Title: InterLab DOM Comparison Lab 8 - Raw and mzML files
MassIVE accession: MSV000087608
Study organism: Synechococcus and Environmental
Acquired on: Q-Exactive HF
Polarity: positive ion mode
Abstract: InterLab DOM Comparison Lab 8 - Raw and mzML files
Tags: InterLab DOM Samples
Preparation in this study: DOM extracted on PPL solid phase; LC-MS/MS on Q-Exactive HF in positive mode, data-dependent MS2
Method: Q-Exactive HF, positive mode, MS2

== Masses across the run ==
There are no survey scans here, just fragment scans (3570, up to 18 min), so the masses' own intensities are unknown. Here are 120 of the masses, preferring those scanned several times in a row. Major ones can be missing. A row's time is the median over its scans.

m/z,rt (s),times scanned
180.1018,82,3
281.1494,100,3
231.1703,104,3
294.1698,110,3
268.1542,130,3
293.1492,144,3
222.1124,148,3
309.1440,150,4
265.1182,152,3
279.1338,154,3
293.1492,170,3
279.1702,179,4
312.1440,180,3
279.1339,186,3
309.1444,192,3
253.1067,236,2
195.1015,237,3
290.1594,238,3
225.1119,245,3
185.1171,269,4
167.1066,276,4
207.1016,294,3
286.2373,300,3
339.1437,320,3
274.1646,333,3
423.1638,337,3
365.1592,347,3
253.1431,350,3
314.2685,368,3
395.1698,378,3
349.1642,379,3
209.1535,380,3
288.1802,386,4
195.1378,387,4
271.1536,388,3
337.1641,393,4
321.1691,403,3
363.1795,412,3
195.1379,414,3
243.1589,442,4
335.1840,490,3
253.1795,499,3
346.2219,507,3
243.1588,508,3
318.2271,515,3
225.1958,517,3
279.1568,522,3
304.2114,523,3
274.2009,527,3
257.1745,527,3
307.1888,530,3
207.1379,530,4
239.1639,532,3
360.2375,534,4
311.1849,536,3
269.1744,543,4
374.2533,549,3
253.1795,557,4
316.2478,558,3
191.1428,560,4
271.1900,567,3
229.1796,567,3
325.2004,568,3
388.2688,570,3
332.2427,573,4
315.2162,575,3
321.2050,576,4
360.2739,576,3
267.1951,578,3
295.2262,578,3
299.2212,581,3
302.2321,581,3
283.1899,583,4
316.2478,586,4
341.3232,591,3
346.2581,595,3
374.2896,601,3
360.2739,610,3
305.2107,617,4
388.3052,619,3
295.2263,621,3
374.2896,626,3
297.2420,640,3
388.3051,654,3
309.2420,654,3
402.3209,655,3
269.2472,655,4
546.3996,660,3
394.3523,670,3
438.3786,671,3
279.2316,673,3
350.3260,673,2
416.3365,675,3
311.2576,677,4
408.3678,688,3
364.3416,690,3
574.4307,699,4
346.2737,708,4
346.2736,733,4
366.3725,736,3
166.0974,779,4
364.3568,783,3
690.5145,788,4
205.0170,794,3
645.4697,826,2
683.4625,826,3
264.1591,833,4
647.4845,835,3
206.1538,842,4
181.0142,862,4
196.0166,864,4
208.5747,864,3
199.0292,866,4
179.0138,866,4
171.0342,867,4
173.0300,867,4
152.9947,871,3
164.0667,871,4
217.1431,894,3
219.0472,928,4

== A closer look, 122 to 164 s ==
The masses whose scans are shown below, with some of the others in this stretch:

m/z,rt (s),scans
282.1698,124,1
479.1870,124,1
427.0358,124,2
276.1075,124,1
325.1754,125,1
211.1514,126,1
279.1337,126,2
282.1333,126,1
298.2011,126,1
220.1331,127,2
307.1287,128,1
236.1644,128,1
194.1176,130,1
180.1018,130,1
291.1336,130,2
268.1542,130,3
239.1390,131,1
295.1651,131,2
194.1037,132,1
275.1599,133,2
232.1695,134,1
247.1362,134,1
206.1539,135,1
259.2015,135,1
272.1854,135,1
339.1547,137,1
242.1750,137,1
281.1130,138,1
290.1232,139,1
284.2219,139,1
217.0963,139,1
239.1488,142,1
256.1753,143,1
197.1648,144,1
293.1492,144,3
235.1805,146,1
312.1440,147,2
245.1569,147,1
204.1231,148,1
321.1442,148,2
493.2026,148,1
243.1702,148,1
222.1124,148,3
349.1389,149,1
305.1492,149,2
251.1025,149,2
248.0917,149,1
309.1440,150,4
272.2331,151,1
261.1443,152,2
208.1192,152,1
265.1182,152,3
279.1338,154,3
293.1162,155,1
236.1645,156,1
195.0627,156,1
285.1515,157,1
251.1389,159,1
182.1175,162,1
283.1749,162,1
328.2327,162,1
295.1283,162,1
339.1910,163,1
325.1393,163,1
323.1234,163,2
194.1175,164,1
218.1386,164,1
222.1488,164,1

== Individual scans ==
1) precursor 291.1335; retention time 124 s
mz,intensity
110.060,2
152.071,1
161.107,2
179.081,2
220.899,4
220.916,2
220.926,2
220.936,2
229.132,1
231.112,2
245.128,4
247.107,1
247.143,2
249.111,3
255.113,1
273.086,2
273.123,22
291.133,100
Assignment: Ion formula C15H19N2O4+; adduct and structure open.
Peaks:
- m/z 110.060 C6H8NO+
- m/z 152.071 C8H10NO2+
- m/z 161.107 C10H13N2+
- m/z 179.081 C9H11N2O2+
- m/z 245.128 C14H17N2O2+ loss of CH2O2
- m/z 247.107 C13H15N2O3+ loss of C2H4O
- m/z 255.113 C15H15N2O2+ loss of 2 H2O
- m/z 273.123 C15H17N2O3+ loss of H2O
- m/z 291.133 C15H19N2O4+ precursor

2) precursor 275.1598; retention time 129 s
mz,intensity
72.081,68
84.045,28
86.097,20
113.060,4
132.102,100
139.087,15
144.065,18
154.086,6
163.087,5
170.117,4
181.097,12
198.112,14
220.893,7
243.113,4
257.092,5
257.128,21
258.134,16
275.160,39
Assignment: Ion C12H23N2O5+, likely [M+H]+ of C12H22N2O5; structure open. Class: Carboxylic acids and derivatives.
Possible structures for C12H22N2O5 [M+H]+ (probability):
- COC(=O)C(N)CCC(=O)NC(C(=O)OC)C(C)C (in silico) 0.14
- other 0.86
Peaks:
- m/z 72.081 C4H10N+
- m/z 84.045 C4H6NO+
- m/z 86.097 C5H12N+
- m/z 113.060 C6H9O2+
- m/z 132.102 C6H14NO2+
- m/z 139.087 C7H11N2O+
- m/z 144.065 C6H10NO3+
- m/z 154.086 C8H12NO2+
- m/z 163.087 C9H11N2O+
- m/z 170.117 C9H16NO2+
- m/z 181.097 C9H13N2O2+
- m/z 198.112 C10H16NO3+ loss of C2H7NO2
- m/z 258.134 C12H20NO5+ loss of NH3
- m/z 275.160 C12H23N2O5+ precursor

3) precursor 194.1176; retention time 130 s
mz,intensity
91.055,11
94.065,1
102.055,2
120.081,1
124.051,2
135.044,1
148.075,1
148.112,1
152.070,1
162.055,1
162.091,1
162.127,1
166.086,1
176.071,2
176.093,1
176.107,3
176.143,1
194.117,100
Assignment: Ion C11H16NO2+, likely [M+H]+ of C11H15NO2; structure open.
Peaks:
- m/z 91.055 C7H7+
- m/z 94.065 C6H8N+
- m/z 102.055 C4H8NO2+ loss of C7H8
- m/z 120.081 C8H10N+ loss of C3H6O2
- m/z 135.044 C8H7O2+ loss of C3H9N
- m/z 148.075 C9H10NO+ loss of C2H6O
- m/z 148.112 C10H14N+ loss of CH2O2
- m/z 152.070 C8H10NO2+ loss of C3H6
- m/z 162.091 C10H12NO+ loss of CH4O
- m/z 166.086 C9H12NO2+ loss of C2H4
- m/z 176.107 C11H14NO+ loss of H2O
- m/z 194.117 C11H16NO2+ precursor

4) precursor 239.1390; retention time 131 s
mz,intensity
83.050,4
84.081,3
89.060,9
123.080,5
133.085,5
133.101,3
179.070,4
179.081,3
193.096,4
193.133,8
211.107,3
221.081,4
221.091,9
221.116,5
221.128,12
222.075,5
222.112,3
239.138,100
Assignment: Ion formula C12H19N2O3+; adduct and structure open.
Peaks:
- m/z 83.050 C5H7O+
- m/z 84.081 C5H10N+
- m/z 123.080 C8H11O+
- m/z 133.101 C10H13+
- m/z 179.070 C10H11O3+ loss of C2H8N2
- m/z 193.133 C11H17N2O+ loss of CH2O2
- m/z 211.107 C10H15N2O3+ loss of C2H4
- m/z 222.112 C12H16NO3+ loss of NH3
- m/z 239.138 C12H19N2O3+ precursor

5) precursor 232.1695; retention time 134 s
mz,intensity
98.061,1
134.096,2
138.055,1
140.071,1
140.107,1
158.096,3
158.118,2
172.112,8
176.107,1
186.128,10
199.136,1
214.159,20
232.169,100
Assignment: Ion C15H22NO+, likely [M+H]+ of C15H21NO; structure open.
Peaks:
- m/z 134.096 C9H12N+ loss of C6H10O
- m/z 158.096 C11H12N+ loss of C4H10O
- m/z 172.112 C12H14N+ loss of C3H8O
- m/z 186.128 C13H16N+ loss of C2H6O
- m/z 214.159 C15H20N+ loss of H2O
- m/z 232.169 C15H22NO+ precursor

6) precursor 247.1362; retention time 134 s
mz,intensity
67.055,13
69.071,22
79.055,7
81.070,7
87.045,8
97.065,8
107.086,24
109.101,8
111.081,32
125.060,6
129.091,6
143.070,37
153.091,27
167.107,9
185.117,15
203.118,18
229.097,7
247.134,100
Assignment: Candidate ion formulas, none certain: C12H23O3S+, score 0.60. If right, neutral C12H22O3S, [M+H]+. Under C12H23O3S+: peaks explained: 185.117 C10H17O3+, 167.107 C10H15O2+, 153.091 C9H13O2+, 143.070 C7H11O3+, 129.091 C7H13O2+, 125.060 C7H9O2+, 111.081 C7H11O+, 109.101 C8H13+, 107.086 C8H11+, 97.065 C6H9O+, 87.045 C4H7O2+, 81.070 C6H9+, 79.055 C6H7+, 69.071 C5H9+, 67.055 C5H7+. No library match.

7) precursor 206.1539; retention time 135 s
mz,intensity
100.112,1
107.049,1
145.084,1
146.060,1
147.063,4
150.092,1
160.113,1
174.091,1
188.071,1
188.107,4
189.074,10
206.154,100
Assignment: Tentative composition C13H20NO+. This ion alone may not settle the call.

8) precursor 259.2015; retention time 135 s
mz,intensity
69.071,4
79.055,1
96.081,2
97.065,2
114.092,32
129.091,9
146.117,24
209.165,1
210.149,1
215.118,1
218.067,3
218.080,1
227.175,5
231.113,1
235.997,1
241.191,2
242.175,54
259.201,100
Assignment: Ion C13H27N2O3+, likely [M+H]+ of C13H26N2O3; structure open. Class: Fatty Acyls.
Possible structures for C13H26N2O3 [M+H]+ (probability):
- methyl 6-(6-aminohexanoylamino)hexanoate, COC(=O)CCCCCNC(=O)CCCCCN (in silico) 0.21
- other 0.79
Peaks:
- m/z 69.071 C5H9+
- m/z 114.092 C6H12NO+
- m/z 129.091 C7H13O2+
- m/z 146.117 C7H16NO2+
- m/z 227.175 C12H23N2O2+ loss of CH4O
- m/z 242.175 C13H24NO3+ loss of NH3
- m/z 259.201 C13H27N2O3+ precursor

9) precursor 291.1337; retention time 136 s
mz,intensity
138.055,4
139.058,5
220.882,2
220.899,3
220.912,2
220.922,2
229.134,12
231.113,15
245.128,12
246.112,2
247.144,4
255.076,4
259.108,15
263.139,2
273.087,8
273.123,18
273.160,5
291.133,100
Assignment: Ion C15H19N2O4+, likely [M+H]+ of C15H18N2O4; structure open.
Peaks:
- m/z 138.055 C7H8NO2+
- m/z 229.134 C14H17N2O+ loss of CH2O3
- m/z 231.113 C13H15N2O2+ loss of C2H4O2
- m/z 245.128 C14H17N2O2+ loss of CH2O2
- m/z 246.112 C14H16NO3+ loss of CH3NO
- m/z 247.144 C14H19N2O2+ loss of CO2
- m/z 259.108 C14H15N2O3+ loss of CH4O
- m/z 263.139 C14H19N2O3+ loss of CO
- m/z 273.123 C15H17N2O3+ loss of H2O
- m/z 291.133 C15H19N2O4+ precursor

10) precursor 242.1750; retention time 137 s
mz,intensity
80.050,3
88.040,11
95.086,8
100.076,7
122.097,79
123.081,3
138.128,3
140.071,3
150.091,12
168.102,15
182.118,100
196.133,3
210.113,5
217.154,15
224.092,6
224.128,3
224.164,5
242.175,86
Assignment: Appears at about the same time as scan 8, and together they fit one molecule, C13H26N2O3, as [M+H]+ there and [M+H-NH3]+ here. So this ion is probably C13H24NO3+.
Peaks:
- m/z 88.040 C3H6NO2+
- m/z 95.086 C7H11+
- m/z 100.076 C5H10NO+
- m/z 122.097 C8H12N+
- m/z 168.102 C9H14NO2+ loss of C4H10O
- m/z 182.118 C10H16NO2+ loss of C3H8O
- m/z 224.164 C13H22NO2+ loss of H2O
- m/z 242.175 C13H24NO3+ precursor

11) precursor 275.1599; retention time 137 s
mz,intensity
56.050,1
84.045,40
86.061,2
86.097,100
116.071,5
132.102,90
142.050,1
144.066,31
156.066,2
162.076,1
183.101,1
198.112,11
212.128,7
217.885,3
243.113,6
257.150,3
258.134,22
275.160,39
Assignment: Level 3: related to the [M+H]+ ion of gamma-Glutamylleucine, CC(C)CC(NC(=O)CCC(N)C(=O)O)C(=O)O, with +CH2 (+14.0157 Da). So [M+H]+ of C12H22N2O5. Likely change: one more CH2 (methylated form or homolog).
Peaks:
- m/z 56.050 C3H6N+
- m/z 84.045 C4H6NO+
- m/z 86.061 C4H8NO+
- m/z 86.097 C5H12N+
- m/z 116.071 C5H10NO2+
- m/z 132.102 C6H14NO2+
- m/z 142.050 C6H8NO3+
- m/z 144.066 C6H10NO3+
- m/z 156.066 C7H10NO3+
- m/z 183.101 C10H15O3+ loss of C2H8N2O2
- m/z 198.112 C10H16NO3+ loss of C2H7NO2
- m/z 212.128 C11H18NO3+ loss of CH5NO2
- m/z 257.150 C12H21N2O4+ loss of H2O
- m/z 258.134 C12H20NO5+ loss of NH3
- m/z 275.160 C12H23N2O5+ precursor

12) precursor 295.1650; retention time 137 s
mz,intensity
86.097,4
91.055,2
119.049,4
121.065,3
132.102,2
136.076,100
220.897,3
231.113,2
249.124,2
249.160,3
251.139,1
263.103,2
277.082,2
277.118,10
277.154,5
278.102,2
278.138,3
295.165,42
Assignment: Ion C15H23N2O4+, likely [M+H]+ of C15H22N2O4; structure open. Class: Carboxylic acids and derivatives.
Possible structures for C15H22N2O4 [M+H]+ (probability):
- H-Tyr-Ile-OH, CCC(C)C(NC(=O)C(N)Cc1ccc(O)cc1)C(=O)O 0.23
- H-Tyr-Leu-OH, CC(C)CC(NC(=O)C(N)Cc1ccc(O)cc1)C(=O)O 0.12
- other 0.65
Peaks:
- m/z 86.097 C5H12N+
- m/z 136.076 C8H10NO+
- m/z 277.154 C15H21N2O3+ loss of H2O
- m/z 295.165 C15H23N2O4+ precursor

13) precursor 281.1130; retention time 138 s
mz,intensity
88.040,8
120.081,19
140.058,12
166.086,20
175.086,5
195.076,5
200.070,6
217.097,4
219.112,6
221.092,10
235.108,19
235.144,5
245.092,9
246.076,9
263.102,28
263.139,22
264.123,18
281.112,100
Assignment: Tentatively Asp-Phe, NC(CC(=O)O)C(=O)NC(Cc1ccccc1)C(=O)O or a related isomer (C13H16N2O5, [M+H]+).
Possible structures for C13H16N2O5 [M+H]+ (probability):
- Asp-Phe, NC(CC(=O)O)C(=O)NC(Cc1ccccc1)C(=O)O 0.24
- other 0.76
Peaks:
- m/z 88.040 C3H6NO2+
- m/z 120.081 C8H10N+
- m/z 140.058 C6H8N2O2+•
- m/z 166.086 C9H12NO2+
- m/z 175.086 C10H11N2O+
- m/z 195.076 C9H11N2O3+ loss of C4H6O2
- m/z 200.070 C12H10NO2+
- m/z 217.097 C12H13N2O2+ loss of CH2O2 + H2O
- m/z 219.112 C12H15N2O2+ loss of CH2O3
- m/z 221.092 C11H13N2O3+ loss of C2H4O2
- m/z 235.108 C12H15N2O3+ loss of CH2O2
- m/z 245.092 C13H13N2O3+ loss of 2 H2O
- m/z 246.076 C13H12NO4+ loss of H2O + NH3
- m/z 263.102 C13H15N2O4+ loss of H2O
- m/z 281.112 C13H17N2O5+ precursor

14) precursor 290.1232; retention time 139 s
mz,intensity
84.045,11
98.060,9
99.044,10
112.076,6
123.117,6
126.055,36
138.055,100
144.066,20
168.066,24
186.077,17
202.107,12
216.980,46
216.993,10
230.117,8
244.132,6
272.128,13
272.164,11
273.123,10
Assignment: Ion C12H20NO7+, likely [M+H]+ of C12H19NO7; structure open.
Possible structures for C12H19NO7 [M+H]+ (probability):
- CC(=O)N(C(=O)C1CC1)C1C(O)OC(CO)C(O)C1O (in silico) 0.11
- C=C(C)C(=O)N(C(C)=O)C1C(O)OC(CO)C(O)C1O (in silico) 0.03
- other 0.86
Peaks:
- m/z 84.045 C4H6NO+
- m/z 98.060 C5H8NO+
- m/z 99.044 C5H7O2+
- m/z 112.076 C6H10NO+
- m/z 123.117 C9H15+
- m/z 126.055 C6H8NO2+
- m/z 138.055 C7H8NO2+
- m/z 144.066 C6H10NO3+
- m/z 168.066 C8H10NO3+
- m/z 186.077 C8H12NO4+
- m/z 202.107 C9H16NO4+ loss of C3H4O3

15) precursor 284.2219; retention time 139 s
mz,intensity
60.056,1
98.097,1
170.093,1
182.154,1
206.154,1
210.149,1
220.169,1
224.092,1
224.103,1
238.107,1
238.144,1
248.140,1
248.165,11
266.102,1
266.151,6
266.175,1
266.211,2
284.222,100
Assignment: Losses from the precursor: H2O to 266.211. By mass alone: 98.097 C6H12N+. No formula scored well. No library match.

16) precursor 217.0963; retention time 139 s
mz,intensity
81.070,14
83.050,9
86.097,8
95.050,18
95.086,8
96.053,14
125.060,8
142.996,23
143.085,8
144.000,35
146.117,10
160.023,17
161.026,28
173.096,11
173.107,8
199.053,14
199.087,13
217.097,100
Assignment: Losses from the precursor: H2O to 199.087, CO2 to 173.107. By mass alone: 173.107 C11H13N2+, 143.085 C11H11+, 125.060 C7H9O2+, 95.086 C7H11+, 95.050 C6H7O+, 86.097 C5H12N+, 83.050 C5H7O+, 81.070 C6H9+. Possible markers: 86.097 (leucine or isoleucine immonium). No formula scored well. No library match.

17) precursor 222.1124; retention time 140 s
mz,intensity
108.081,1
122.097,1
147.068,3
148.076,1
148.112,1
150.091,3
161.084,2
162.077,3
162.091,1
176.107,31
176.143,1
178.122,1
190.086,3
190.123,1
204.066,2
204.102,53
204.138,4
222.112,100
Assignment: Ion C12H16NO3+, likely [M+H]+ of C12H15NO3; structure open.
Peaks:
- m/z 150.091 C9H12NO+ loss of C3H4O2
- m/z 176.107 C11H14NO+ loss of CH2O2
- m/z 190.086 C11H12NO2+ loss of CH4O
- m/z 204.102 C12H14NO2+ loss of H2O
- m/z 222.112 C12H16NO3+ precursor

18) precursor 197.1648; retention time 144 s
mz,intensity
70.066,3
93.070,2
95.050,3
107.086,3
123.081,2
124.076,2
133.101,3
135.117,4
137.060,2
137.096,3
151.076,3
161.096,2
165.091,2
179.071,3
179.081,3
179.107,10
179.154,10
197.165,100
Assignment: Tentative composition C11H21N2O+.
Peaks:
- m/z 70.066 C4H8N+
- m/z 93.070 C7H9+
- m/z 95.050 C6H7O+
- m/z 107.086 C8H11+ loss of C3H10N2O
- m/z 123.081 C8H11O+ loss of C3H10N2
- m/z 124.076 C7H10NO+ loss of C4H11N
- m/z 133.101 C10H13+
- m/z 135.117 C10H15+ loss of CH6N2O
- m/z 137.096 C9H13O+ loss of C2H8N2
- m/z 179.154 C11H19N2+ loss of H2O
- m/z 197.165 C11H21N2O+ precursor

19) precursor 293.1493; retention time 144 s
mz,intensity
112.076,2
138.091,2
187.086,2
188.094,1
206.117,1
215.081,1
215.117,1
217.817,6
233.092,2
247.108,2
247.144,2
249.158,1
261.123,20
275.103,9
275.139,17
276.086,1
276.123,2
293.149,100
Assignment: Ion formula C15H21N2O4+; adduct and structure open.
Peaks:
- m/z 112.076 C6H10NO+
- m/z 138.091 C8H12NO+
- m/z 187.086 C11H11N2O+
- m/z 206.117 C12H16NO2+ loss of C3H5NO2
- m/z 233.092 C12H13N2O3+ loss of C3H8O
- m/z 247.108 C13H15N2O3+ loss of C2H6O
- m/z 247.144 C14H19N2O2+ loss of CH2O2
- m/z 261.123 C14H17N2O3+ loss of CH4O
- m/z 275.139 C15H19N2O3+ loss of H2O
- m/z 276.123 C15H18NO4+ loss of NH3
- m/z 293.149 C15H21N2O4+ precursor

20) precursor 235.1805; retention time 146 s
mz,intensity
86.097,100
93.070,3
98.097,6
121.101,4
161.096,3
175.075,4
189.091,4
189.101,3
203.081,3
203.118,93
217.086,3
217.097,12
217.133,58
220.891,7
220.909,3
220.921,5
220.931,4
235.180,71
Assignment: Ion C14H23N2O+, likely [M+H]+ of C14H22N2O; structure open.

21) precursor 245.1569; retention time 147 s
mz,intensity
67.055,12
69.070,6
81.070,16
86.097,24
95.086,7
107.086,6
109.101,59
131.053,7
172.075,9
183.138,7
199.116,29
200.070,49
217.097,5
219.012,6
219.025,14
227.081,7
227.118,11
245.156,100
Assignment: Losses from the precursor: C2H6O to 199.116. By mass alone: 109.101 C8H13+, 95.086 C7H11+, 69.070 C5H9+. No formula scored well. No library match.

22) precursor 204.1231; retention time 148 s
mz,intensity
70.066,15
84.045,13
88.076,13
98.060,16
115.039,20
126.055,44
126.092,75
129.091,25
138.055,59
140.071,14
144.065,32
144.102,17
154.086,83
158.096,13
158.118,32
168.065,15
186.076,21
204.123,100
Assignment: Ion formula C9H18NO4+; adduct and structure open.
Peaks:
- m/z 70.066 C4H8N+
- m/z 84.045 C4H6NO+
- m/z 88.076 C4H10NO+
- m/z 98.060 C5H8NO+
- m/z 115.039 C5H7O3+ loss of C4H11NO
- m/z 126.055 C6H8NO2+
- m/z 126.092 C7H12NO+ loss of C2H6O3
- m/z 129.091 C7H13O2+ loss of C2H5NO2
- m/z 138.055 C7H8NO2+
- m/z 140.071 C7H10NO2+
- m/z 144.065 C6H10NO3+ loss of C3H8O
- m/z 144.102 C7H14NO2+ loss of C2H4O2
- m/z 154.086 C8H12NO2+
- m/z 158.118 C8H16NO2+ loss of CH2O2
- m/z 204.123 C9H18NO4+ precursor

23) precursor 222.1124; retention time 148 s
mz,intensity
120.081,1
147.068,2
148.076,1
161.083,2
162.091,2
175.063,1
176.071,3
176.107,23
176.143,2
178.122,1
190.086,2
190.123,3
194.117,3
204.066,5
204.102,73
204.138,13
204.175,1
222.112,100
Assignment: Ion C12H16NO3+, likely [M+H]+ of C12H15NO3; structure open.
Peaks:
- m/z 176.071 C10H10NO2+ loss of C2H6O
- m/z 176.107 C11H14NO+ loss of CH2O2
- m/z 204.102 C12H14NO2+ loss of H2O
- m/z 222.112 C12H16NO3+ precursor

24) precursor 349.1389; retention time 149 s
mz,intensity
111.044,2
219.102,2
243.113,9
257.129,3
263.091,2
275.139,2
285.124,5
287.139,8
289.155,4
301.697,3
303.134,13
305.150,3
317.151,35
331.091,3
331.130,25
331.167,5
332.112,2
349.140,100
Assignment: Ion formula C17H21N2O6+; adduct and structure open.
Peaks:
- m/z 111.044 C6H7O2+
- m/z 219.102 C13H15O3+
- m/z 243.113 C14H15N2O2+
- m/z 257.129 C15H17N2O2+ loss of C2H4O4
- m/z 263.091 C14H15O5+ loss of C3H6N2O
- m/z 275.139 C15H19N2O3+ loss of C2H2O3
- m/z 285.124 C16H17N2O3+ loss of CH2O2 + H2O
- m/z 287.139 C16H19N2O3+ loss of CH2O3
- m/z 303.134 C16H19N2O4+ loss of CH2O2
- m/z 305.150 C16H21N2O4+ loss of CO2
- m/z 331.130 C17H19N2O5+ loss of H2O
- m/z 349.140 C17H21N2O6+ precursor

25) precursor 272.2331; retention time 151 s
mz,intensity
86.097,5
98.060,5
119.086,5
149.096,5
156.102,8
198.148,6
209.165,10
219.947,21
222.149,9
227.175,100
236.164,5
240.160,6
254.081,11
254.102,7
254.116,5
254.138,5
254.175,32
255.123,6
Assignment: Losses from the precursor: C2H7N to 227.175. By mass alone: 156.102 C8H14NO2+. No formula scored well. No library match.

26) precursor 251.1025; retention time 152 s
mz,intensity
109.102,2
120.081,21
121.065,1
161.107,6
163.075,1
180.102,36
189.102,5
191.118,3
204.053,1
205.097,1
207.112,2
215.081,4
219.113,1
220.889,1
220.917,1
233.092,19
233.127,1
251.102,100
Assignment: Ion formula C12H15N2O4+; adduct and structure open.
Peaks:
- m/z 109.102 C8H13+
- m/z 120.081 C8H10N+
- m/z 161.107 C10H13N2+ loss of C2H2O4
- m/z 180.102 C10H14NO2+ loss of C2HNO2
- m/z 189.102 C11H13N2O+ loss of CH2O3
- m/z 207.112 C11H15N2O2+ loss of CO2
- m/z 215.081 C12H11N2O2+ loss of 2 H2O
- m/z 233.092 C12H13N2O3+ loss of H2O
- m/z 251.102 C12H15N2O4+ precursor

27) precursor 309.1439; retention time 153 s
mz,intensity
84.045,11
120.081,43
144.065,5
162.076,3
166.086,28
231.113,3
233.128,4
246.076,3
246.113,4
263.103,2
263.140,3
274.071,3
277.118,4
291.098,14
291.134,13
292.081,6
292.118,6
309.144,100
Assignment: Ion C15H21N2O5+, likely [M+H]+ of C15H20N2O5; structure open. Class: Carboxylic acids and derivatives.
Possible structures for C15H20N2O5 [M+H]+ (probability):
- COC(=O)C(N)CCC(=O)NC(Cc1ccccc1)C(=O)O (in silico) 0.16
- other 0.84
Peaks:
- m/z 84.045 C4H6NO+
- m/z 120.081 C8H10N+
- m/z 144.065 C6H10NO3+
- m/z 162.076 C6H12NO4+
- m/z 166.086 C9H12NO2+
- m/z 231.113 C13H15N2O2+ loss of C2H6O3
- m/z 233.128 C13H17N2O2+ loss of C2H4O3
- m/z 246.076 C13H12NO4+
- m/z 246.113 C14H16NO3+ loss of CH5NO2
- m/z 263.103 C13H15N2O4+ loss of C2H6O
- m/z 263.140 C14H19N2O3+ loss of CH2O2
- m/z 277.118 C14H17N2O4+ loss of CH4O
- m/z 291.134 C15H19N2O4+ loss of H2O
- m/z 292.118 C15H18NO5+ loss of NH3
- m/z 309.144 C15H21N2O5+ precursor

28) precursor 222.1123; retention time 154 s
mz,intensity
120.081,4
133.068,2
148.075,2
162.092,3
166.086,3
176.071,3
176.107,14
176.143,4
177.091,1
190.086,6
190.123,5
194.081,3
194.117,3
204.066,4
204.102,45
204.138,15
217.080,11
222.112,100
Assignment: Ion C12H16NO3+, likely [M+H]+ of C12H15NO3; structure open.
Peaks:
- m/z 120.081 C8H10N+
- m/z 162.092 C10H12NO+ loss of C2H4O2
- m/z 166.086 C9H12NO2+ loss of C3H4O
- m/z 176.071 C10H10NO2+ loss of C2H6O
- m/z 176.107 C11H14NO+ loss of CH2O2
- m/z 190.086 C11H12NO2+ loss of CH4O
- m/z 194.081 C10H12NO3+ loss of C2H4
- m/z 194.117 C11H16NO2+ loss of CO
- m/z 204.102 C12H14NO2+ loss of H2O
- m/z 222.112 C12H16NO3+ precursor

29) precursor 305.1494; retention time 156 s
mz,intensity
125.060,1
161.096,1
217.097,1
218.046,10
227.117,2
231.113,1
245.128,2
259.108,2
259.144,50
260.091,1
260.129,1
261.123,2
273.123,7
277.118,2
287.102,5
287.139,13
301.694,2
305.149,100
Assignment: Ion formula C16H21N2O4+; adduct and structure open.
Peaks:
- m/z 259.144 C15H19N2O2+ loss of CH2O2
- m/z 261.123 C14H17N2O3+ loss of C2H4O
- m/z 273.123 C15H17N2O3+ loss of CH4O
- m/z 287.139 C16H19N2O3+ loss of H2O
- m/z 305.149 C16H21N2O4+ precursor

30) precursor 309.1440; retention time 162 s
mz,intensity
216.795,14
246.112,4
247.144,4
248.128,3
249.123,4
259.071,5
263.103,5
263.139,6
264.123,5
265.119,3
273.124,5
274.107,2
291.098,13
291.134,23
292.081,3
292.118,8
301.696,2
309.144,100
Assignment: Ion formula C15H21N2O5+; adduct and structure open.
Peaks:
- m/z 246.112 C14H16NO3+ loss of CH5NO2
- m/z 247.144 C14H19N2O2+ loss of CH2O3
- m/z 248.128 C14H18NO3+ loss of CH3NO2
- m/z 249.123 C13H17N2O3+ loss of C2H4O2
- m/z 263.103 C13H15N2O4+ loss of C2H6O
- m/z 263.139 C14H19N2O3+ loss of CH2O2
- m/z 264.123 C14H18NO4+ loss of CH3NO
- m/z 265.119 C13H17N2O4+ loss of C2H4O
- m/z 273.124 C15H17N2O3+ loss of 2 H2O
- m/z 274.107 C15H16NO4+ loss of H2O + NH3
- m/z 291.134 C15H19N2O4+ loss of H2O
- m/z 292.118 C15H18NO5+ loss of NH3
- m/z 309.144 C15H21N2O5+ precursor

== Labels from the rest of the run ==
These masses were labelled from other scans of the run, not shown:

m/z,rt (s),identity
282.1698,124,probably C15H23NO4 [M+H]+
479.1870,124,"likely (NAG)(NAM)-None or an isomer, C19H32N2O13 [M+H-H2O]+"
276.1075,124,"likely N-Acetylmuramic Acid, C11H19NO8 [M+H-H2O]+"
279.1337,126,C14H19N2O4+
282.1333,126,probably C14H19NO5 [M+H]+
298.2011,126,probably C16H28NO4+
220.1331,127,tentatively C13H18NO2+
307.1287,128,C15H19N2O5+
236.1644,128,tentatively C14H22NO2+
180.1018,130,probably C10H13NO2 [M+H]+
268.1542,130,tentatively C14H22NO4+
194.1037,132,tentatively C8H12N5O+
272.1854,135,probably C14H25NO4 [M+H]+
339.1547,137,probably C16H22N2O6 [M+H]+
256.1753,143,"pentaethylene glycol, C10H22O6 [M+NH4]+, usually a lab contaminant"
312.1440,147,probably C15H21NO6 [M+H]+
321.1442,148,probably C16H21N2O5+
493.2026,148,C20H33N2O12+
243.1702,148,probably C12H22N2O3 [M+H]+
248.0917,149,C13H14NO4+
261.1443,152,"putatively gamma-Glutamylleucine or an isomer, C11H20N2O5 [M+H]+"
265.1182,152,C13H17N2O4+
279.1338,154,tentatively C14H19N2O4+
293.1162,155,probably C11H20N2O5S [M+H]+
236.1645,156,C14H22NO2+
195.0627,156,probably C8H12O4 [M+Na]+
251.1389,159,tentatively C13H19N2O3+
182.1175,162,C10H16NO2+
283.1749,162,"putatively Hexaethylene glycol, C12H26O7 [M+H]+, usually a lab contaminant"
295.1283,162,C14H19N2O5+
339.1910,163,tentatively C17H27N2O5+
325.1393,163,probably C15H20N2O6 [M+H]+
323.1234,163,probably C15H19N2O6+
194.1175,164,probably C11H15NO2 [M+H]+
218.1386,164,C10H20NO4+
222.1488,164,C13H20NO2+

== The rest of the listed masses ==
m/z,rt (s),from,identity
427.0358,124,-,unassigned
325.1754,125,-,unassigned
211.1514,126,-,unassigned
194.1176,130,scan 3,probably C11H15NO2 [M+H]+
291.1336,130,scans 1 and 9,probably C15H18N2O4 [M+H]+
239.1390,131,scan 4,C12H19N2O3+
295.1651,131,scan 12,probably C15H22N2O4 [M+H]+
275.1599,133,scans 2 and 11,probably C12H22N2O5 [M+H]+
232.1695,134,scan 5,probably C15H21NO [M+H]+
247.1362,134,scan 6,unassigned
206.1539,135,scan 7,tentatively C13H20NO+
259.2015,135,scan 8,probably C13H26N2O3 [M+H]+
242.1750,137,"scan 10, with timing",probably [M+H-NH3]+ of the molecule that gives 259.2015 (C13H26N2O3)
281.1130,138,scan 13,"tentatively Asp-Phe or an isomer, C13H16N2O5 [M+H]+"
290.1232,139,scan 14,probably C12H19NO7 [M+H]+
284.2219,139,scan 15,unassigned
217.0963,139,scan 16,unassigned
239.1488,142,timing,"probably [M+H]+ of the molecule that gives 256.1753 (pentaethylene glycol), usually a lab contaminant"
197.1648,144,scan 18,tentatively C11H21N2O+
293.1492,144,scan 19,C15H21N2O4+
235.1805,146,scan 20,probably C14H22N2O [M+H]+
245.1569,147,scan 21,unassigned
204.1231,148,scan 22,C9H18NO4+
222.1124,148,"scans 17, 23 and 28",probably C12H15NO3 [M+H]+
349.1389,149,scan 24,C17H21N2O6+
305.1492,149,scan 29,C16H21N2O4+
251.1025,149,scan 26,C12H15N2O4+
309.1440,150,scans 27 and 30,probably C15H20N2O5 [M+H]+
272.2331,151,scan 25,unassigned
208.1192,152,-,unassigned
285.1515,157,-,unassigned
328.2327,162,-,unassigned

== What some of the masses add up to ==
- At 135 s, 2 masses probably come from one molecule, C13H26N2O3: 259.2015 [M+H]+ and 242.1750 [M+H-NH3]+.
- At 143 s, 2 masses probably come from one molecule, pentaethylene glycol (C10H22O6), usually a lab contaminant: 256.1753 [M+NH4]+ and 239.1488 [M+H]+.